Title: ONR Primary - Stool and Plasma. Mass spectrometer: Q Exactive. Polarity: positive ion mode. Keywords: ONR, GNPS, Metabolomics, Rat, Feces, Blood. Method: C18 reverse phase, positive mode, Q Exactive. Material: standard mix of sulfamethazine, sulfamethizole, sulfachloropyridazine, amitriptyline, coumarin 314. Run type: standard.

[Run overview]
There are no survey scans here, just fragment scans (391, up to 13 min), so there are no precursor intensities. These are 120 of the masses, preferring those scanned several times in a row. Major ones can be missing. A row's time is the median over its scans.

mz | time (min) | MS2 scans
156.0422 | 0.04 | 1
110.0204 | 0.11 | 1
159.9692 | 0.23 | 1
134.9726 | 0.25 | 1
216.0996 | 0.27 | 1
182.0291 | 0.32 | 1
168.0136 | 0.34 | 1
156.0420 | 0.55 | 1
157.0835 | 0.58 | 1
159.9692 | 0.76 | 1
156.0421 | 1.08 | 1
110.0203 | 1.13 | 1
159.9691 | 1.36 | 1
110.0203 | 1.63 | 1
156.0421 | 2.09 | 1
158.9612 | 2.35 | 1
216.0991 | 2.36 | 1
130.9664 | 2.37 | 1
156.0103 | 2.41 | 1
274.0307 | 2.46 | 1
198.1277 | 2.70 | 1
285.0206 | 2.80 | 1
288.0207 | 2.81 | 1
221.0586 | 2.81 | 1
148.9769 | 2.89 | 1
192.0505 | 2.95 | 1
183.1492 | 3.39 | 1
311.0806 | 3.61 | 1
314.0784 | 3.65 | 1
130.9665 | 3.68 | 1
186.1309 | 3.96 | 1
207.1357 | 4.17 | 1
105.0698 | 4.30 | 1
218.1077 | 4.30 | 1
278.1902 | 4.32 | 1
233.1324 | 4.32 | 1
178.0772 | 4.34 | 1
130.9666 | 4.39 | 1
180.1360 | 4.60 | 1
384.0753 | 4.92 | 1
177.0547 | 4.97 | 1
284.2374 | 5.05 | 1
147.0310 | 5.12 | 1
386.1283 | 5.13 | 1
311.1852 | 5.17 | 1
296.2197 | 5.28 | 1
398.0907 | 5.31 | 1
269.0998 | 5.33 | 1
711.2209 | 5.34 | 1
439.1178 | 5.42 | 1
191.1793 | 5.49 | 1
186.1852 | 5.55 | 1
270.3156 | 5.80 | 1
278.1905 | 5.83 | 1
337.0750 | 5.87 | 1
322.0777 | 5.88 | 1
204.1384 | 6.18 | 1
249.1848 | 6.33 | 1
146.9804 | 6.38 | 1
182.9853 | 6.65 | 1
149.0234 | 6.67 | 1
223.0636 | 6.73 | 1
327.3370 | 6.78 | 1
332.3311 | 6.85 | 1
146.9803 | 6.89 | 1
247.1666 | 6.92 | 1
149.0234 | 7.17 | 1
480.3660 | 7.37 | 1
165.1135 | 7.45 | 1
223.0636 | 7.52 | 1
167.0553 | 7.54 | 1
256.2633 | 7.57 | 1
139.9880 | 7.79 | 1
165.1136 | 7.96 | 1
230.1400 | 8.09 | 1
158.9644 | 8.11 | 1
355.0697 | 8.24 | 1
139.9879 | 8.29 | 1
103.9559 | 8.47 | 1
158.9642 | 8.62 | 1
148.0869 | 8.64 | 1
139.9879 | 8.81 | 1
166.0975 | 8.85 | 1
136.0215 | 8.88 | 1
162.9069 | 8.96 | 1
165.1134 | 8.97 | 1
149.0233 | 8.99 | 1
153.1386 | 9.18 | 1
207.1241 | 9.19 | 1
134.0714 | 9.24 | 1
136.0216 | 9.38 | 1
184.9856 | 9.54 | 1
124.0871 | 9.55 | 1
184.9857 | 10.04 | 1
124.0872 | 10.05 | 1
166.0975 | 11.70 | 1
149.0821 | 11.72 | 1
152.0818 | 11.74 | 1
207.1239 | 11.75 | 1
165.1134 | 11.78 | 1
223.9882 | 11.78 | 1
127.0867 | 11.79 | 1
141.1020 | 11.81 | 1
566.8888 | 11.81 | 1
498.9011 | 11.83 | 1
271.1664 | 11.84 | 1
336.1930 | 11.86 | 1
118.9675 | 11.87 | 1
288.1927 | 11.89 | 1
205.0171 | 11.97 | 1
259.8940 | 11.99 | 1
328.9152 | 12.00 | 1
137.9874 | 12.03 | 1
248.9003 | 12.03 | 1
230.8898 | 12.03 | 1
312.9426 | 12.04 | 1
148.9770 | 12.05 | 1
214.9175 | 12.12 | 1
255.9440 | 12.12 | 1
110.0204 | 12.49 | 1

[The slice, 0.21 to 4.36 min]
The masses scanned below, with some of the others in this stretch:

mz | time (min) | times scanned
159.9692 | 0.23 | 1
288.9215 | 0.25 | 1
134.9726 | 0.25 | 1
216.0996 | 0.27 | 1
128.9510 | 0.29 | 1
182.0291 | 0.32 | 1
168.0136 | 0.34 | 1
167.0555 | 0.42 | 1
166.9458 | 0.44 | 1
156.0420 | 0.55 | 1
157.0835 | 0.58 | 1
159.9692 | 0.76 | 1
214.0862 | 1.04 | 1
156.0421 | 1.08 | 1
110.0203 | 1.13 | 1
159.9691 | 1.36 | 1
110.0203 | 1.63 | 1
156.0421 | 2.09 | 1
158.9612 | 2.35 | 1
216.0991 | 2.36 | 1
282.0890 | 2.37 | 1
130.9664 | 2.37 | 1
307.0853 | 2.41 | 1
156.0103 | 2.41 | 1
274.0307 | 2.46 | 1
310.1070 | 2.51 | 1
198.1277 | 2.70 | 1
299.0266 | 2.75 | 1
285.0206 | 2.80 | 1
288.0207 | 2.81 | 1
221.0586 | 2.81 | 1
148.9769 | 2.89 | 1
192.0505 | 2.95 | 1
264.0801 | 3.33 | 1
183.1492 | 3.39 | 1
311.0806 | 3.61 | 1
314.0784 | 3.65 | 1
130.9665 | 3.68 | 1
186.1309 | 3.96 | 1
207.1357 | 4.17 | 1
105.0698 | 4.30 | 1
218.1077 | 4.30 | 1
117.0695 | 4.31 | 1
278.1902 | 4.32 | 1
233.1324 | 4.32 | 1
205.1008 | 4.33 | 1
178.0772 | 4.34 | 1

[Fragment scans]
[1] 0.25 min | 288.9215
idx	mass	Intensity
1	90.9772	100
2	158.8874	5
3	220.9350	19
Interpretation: Reads as inorganic or metal-containing ion. A better scan would help confirm this. (p = 0.78)

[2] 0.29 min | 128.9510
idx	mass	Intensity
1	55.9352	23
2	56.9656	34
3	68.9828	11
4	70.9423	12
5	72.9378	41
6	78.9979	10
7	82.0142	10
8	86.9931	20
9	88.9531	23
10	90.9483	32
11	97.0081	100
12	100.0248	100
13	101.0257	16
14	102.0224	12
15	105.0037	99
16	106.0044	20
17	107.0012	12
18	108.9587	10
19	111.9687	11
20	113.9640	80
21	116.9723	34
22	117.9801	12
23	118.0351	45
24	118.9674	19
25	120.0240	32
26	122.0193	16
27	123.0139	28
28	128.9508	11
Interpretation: Reads as inorganic or metal-containing ion. A better scan would help confirm this. (p = 0.78)

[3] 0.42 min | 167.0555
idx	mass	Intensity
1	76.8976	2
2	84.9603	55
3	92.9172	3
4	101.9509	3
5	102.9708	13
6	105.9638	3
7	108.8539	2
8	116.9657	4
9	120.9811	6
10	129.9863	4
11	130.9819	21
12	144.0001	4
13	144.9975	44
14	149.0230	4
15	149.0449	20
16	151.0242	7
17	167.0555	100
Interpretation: Losses from the precursor: H2O to 149.0449.

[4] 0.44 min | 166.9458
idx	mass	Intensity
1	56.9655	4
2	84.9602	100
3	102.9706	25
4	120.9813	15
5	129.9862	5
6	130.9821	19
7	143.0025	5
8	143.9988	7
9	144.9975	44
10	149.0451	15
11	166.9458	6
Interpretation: Reads as inorganic or metal-containing ion. A better scan would help confirm this. (p = 0.78)

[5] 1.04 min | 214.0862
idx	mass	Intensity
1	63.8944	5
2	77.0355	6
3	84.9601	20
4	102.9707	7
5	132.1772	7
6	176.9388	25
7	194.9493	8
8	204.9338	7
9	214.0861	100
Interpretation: The ion is C13H12NO2+. A better scan would help confirm this.

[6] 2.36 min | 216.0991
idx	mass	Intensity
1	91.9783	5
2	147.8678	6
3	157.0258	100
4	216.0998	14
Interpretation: Likely formula C11H15NO2 ([M+Na]+, ion C11H15NNaO2+). A better scan would help confirm this. (p = 0.75).
Assigned peaks: m/z 216.0998 precursor; m/z 157.0258 C8H6NaO2+ (C3H9N lost)

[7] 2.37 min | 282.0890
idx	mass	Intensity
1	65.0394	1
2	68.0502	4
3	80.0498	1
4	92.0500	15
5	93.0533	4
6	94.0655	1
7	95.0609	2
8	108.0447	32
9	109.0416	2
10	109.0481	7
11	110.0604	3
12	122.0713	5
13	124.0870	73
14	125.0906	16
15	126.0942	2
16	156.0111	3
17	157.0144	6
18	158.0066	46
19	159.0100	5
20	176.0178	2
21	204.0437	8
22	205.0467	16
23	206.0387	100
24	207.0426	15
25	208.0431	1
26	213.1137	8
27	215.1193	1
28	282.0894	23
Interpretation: Unassigned.

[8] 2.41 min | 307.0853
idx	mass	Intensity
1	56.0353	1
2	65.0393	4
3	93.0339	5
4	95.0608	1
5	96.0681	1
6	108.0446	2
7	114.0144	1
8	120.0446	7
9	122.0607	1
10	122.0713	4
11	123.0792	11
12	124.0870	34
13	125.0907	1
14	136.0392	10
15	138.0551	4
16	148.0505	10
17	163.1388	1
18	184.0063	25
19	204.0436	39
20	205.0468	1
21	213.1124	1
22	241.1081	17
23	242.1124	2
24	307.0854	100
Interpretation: Likely Cc1cc(C)nc(NS(=O)(=O)c2ccc(NC=O)cc2)n1 (C13H14N4O3S, [M+H]+). (p = 0.73). Class: Benzene and substituted derivatives.
Assigned peaks: m/z 307.0854 precursor; m/z 241.1081 C13H13N4O+ (H2O2S lost); m/z 204.0436 C6H10N3O3S+ (C7H5N lost); m/z 184.0063 C7H6NO3S+ (*S(=O)(=O)c1ccc(NC=O)cc1); m/z 148.0505 C7H6N3O+ (C6H9NO2S lost); m/z 138.0551 C7H8NO2+ (C6H7N3OS lost); m/z 136.0392 C7H6NO2+ (C6H9N3OS lost); m/z 124.0870 C6H10N3+ (*Nc1nc(C)cc(C)n1); m/z 123.0792 C6H9N3+•; m/z 122.0713 C6H8N3+ (*Nc1nc(C)cc(C)n1); m/z 120.0446 C7H6NO+ (*c1ccc(NC=O)cc1); m/z 108.0446 C6H6NO+ (C7H9N3O2S lost); m/z 93.0339 C6H5O+; m/z 65.0393 C5H5+
Ranked candidates for C13H14N4O3S [M+H]+: Cc1cc(C)nc(NS(=O)(=O)c2ccc(NC=O)cc2)n1 (0.73); something else (0.27)

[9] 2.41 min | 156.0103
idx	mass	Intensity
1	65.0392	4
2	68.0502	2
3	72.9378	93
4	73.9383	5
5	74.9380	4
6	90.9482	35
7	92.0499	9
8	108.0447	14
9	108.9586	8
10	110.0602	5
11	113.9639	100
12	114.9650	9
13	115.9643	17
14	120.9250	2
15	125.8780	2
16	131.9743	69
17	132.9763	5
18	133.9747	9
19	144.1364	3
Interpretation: Reads as inorganic or metal-containing ion. (p = 0.80)

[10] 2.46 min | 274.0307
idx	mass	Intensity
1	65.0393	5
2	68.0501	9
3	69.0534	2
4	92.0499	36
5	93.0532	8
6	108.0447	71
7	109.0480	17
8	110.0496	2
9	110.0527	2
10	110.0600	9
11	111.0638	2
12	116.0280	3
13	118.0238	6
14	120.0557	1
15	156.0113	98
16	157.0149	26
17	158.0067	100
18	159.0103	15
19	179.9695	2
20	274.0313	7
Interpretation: Unassigned.

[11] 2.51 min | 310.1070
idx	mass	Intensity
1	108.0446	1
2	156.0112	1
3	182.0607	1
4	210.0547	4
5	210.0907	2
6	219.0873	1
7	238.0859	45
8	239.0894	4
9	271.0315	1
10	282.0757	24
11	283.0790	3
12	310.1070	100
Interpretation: Tentative composition C18H16NO4+. (p = 0.58).
Assigned peaks: m/z 310.1070 precursor; m/z 282.0757 C16H12NO4+ (C2H4 lost); m/z 238.0859 C15H12NO2+ (C3H4O2 lost); m/z 210.0547 C13H8NO2+ (C5H8O2 lost)

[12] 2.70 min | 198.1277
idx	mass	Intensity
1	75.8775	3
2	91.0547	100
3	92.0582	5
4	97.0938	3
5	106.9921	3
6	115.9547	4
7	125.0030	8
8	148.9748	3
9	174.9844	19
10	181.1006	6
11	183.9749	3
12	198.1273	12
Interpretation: Tentative composition C14H16N+. This spectrum alone may not be enough to confirm it. (p = 0.84).
Assigned peaks: m/z 198.1273 precursor; m/z 181.1006 C14H13+ (NH3 lost); m/z 91.0547 C7H7+ (C7H9N lost)

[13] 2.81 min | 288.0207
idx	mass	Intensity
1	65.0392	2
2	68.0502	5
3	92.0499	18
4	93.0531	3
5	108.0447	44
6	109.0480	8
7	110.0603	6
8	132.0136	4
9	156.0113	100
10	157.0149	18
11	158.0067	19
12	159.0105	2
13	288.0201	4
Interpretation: Tentatively Cc1onc(NS(=O)(=O)c2ccc(N)cc2)c1Cl (C10H10ClN3O3S, [M+H]+). (p = 0.67).
Assigned peaks: m/z 288.0201 precursor; m/z 156.0113 C6H6NO2S+ (C4H5ClN2O lost); m/z 110.0603 C6H8NO+ (C4H3ClN2O2S lost); m/z 108.0447 C6H6NO+ (C4H5ClN2O2S lost); m/z 92.0499 C6H6N+ (C4H5ClN2O3S lost); m/z 68.0502 C4H6N+
Ranked candidates for C10H10ClN3O3S [M+H]+: Cc1onc(NS(=O)(=O)c2ccc(N)cc2)c1Cl (0.67); something else (0.33)

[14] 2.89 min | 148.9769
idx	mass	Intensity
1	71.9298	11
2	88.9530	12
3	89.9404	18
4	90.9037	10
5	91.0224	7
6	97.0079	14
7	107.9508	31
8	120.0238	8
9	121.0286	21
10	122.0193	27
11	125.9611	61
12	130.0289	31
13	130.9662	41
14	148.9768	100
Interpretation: Reads as inorganic or metal-containing ion. (p = 0.80)

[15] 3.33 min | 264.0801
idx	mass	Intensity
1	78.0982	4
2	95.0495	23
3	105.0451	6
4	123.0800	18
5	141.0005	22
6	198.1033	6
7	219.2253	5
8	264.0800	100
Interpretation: Likely N-(4,6-dimethylpyrimidin-2-yl)benzenesulfonamide, Cc1cc(C)nc(NS(=O)(=O)c2ccccc2)n1 (C12H13N3O2S, [M+H]+). (p = 0.75). Class: Benzene and substituted derivatives.
Assigned peaks: m/z 264.0800 precursor; m/z 198.1033 C12H12N3+ (H2O2S lost); m/z 141.0005 C6H5O2S+ (*S(=O)(=O)c1ccccc1); m/z 123.0800 C8H11O+ (C4H3N3OS lost); m/z 105.0451 C6H5N2+ (C6H9NO2S lost); m/z 95.0495 C6H7O+ (C6H7N3OS lost)
Ranked candidates for C12H13N3O2S [M+H]+: N-(4,6-dimethylpyrimidin-2-yl)benzenesulfonamide, Cc1cc(C)nc(NS(=O)(=O)c2ccccc2)n1 (0.75); something else (0.25)

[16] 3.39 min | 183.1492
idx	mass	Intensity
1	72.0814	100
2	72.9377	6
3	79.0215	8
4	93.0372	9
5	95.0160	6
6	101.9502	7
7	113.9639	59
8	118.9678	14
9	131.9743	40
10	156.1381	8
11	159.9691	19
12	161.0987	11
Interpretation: The ion is C10H19N2O+. A better scan would help confirm this. Some main peaks are unassigned, so the spectrum may be mixed.

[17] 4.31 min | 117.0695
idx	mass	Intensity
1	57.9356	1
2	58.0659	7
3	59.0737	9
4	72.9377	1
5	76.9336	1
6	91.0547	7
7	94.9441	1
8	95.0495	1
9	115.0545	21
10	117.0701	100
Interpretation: The ion is C9H9+.

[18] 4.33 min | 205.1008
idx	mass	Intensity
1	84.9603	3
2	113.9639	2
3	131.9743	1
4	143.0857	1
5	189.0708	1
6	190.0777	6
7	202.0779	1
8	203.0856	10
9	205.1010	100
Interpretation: Tentative composition C16H13+.

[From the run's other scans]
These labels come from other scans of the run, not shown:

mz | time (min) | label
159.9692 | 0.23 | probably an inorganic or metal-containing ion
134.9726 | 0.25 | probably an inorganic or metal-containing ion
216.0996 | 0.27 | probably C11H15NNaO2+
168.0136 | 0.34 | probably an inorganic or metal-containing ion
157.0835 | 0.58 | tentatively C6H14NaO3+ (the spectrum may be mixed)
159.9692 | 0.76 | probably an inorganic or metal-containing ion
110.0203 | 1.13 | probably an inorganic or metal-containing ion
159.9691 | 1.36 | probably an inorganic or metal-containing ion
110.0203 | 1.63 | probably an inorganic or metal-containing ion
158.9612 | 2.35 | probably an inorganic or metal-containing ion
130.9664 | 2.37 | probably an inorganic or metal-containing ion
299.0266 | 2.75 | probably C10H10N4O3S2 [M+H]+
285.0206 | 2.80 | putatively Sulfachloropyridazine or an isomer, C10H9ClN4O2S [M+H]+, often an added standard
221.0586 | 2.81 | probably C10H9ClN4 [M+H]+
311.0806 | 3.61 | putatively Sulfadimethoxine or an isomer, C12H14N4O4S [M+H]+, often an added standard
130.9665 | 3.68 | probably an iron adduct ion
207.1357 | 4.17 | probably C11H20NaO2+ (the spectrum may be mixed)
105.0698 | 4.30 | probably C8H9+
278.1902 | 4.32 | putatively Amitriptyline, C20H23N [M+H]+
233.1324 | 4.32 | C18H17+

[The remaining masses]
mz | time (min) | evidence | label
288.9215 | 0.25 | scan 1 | probably an inorganic or metal-containing ion
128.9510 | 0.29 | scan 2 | probably an inorganic or metal-containing ion
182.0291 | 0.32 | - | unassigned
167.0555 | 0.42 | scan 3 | unassigned
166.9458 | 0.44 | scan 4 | probably an inorganic or metal-containing ion
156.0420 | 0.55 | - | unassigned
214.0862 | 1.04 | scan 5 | probably C13H12NO2+
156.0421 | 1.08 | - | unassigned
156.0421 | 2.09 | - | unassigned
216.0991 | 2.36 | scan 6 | probably C11H15NO2 [M+Na]+
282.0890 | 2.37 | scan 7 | unassigned
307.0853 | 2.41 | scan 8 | likely Cc1cc(C)nc(NS(=O)(=O)c2ccc(NC=O)cc2)n1, C13H14N4O3S [M+H]+
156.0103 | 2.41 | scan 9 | probably an inorganic or metal-containing ion
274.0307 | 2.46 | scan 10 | unassigned
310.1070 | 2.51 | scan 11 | tentatively C18H16NO4+
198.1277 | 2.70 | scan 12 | tentatively C14H16N+
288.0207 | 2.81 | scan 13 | tentatively Cc1onc(NS(=O)(=O)c2ccc(N)cc2)c1Cl, C10H10ClN3O3S [M+H]+, often an added standard
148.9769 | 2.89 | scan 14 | probably an inorganic or metal-containing ion
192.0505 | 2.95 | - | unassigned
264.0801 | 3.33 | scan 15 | likely N-(4,6-dimethylpyrimidin-2-yl)benzenesulfonamide, C12H13N3O2S [M+H]+, often an added standard
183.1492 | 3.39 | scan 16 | probably C10H19N2O+ (the spectrum may be mixed)
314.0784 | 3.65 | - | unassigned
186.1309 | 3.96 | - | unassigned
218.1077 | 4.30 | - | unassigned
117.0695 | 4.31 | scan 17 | probably C9H9+
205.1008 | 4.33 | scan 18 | tentatively C16H13+
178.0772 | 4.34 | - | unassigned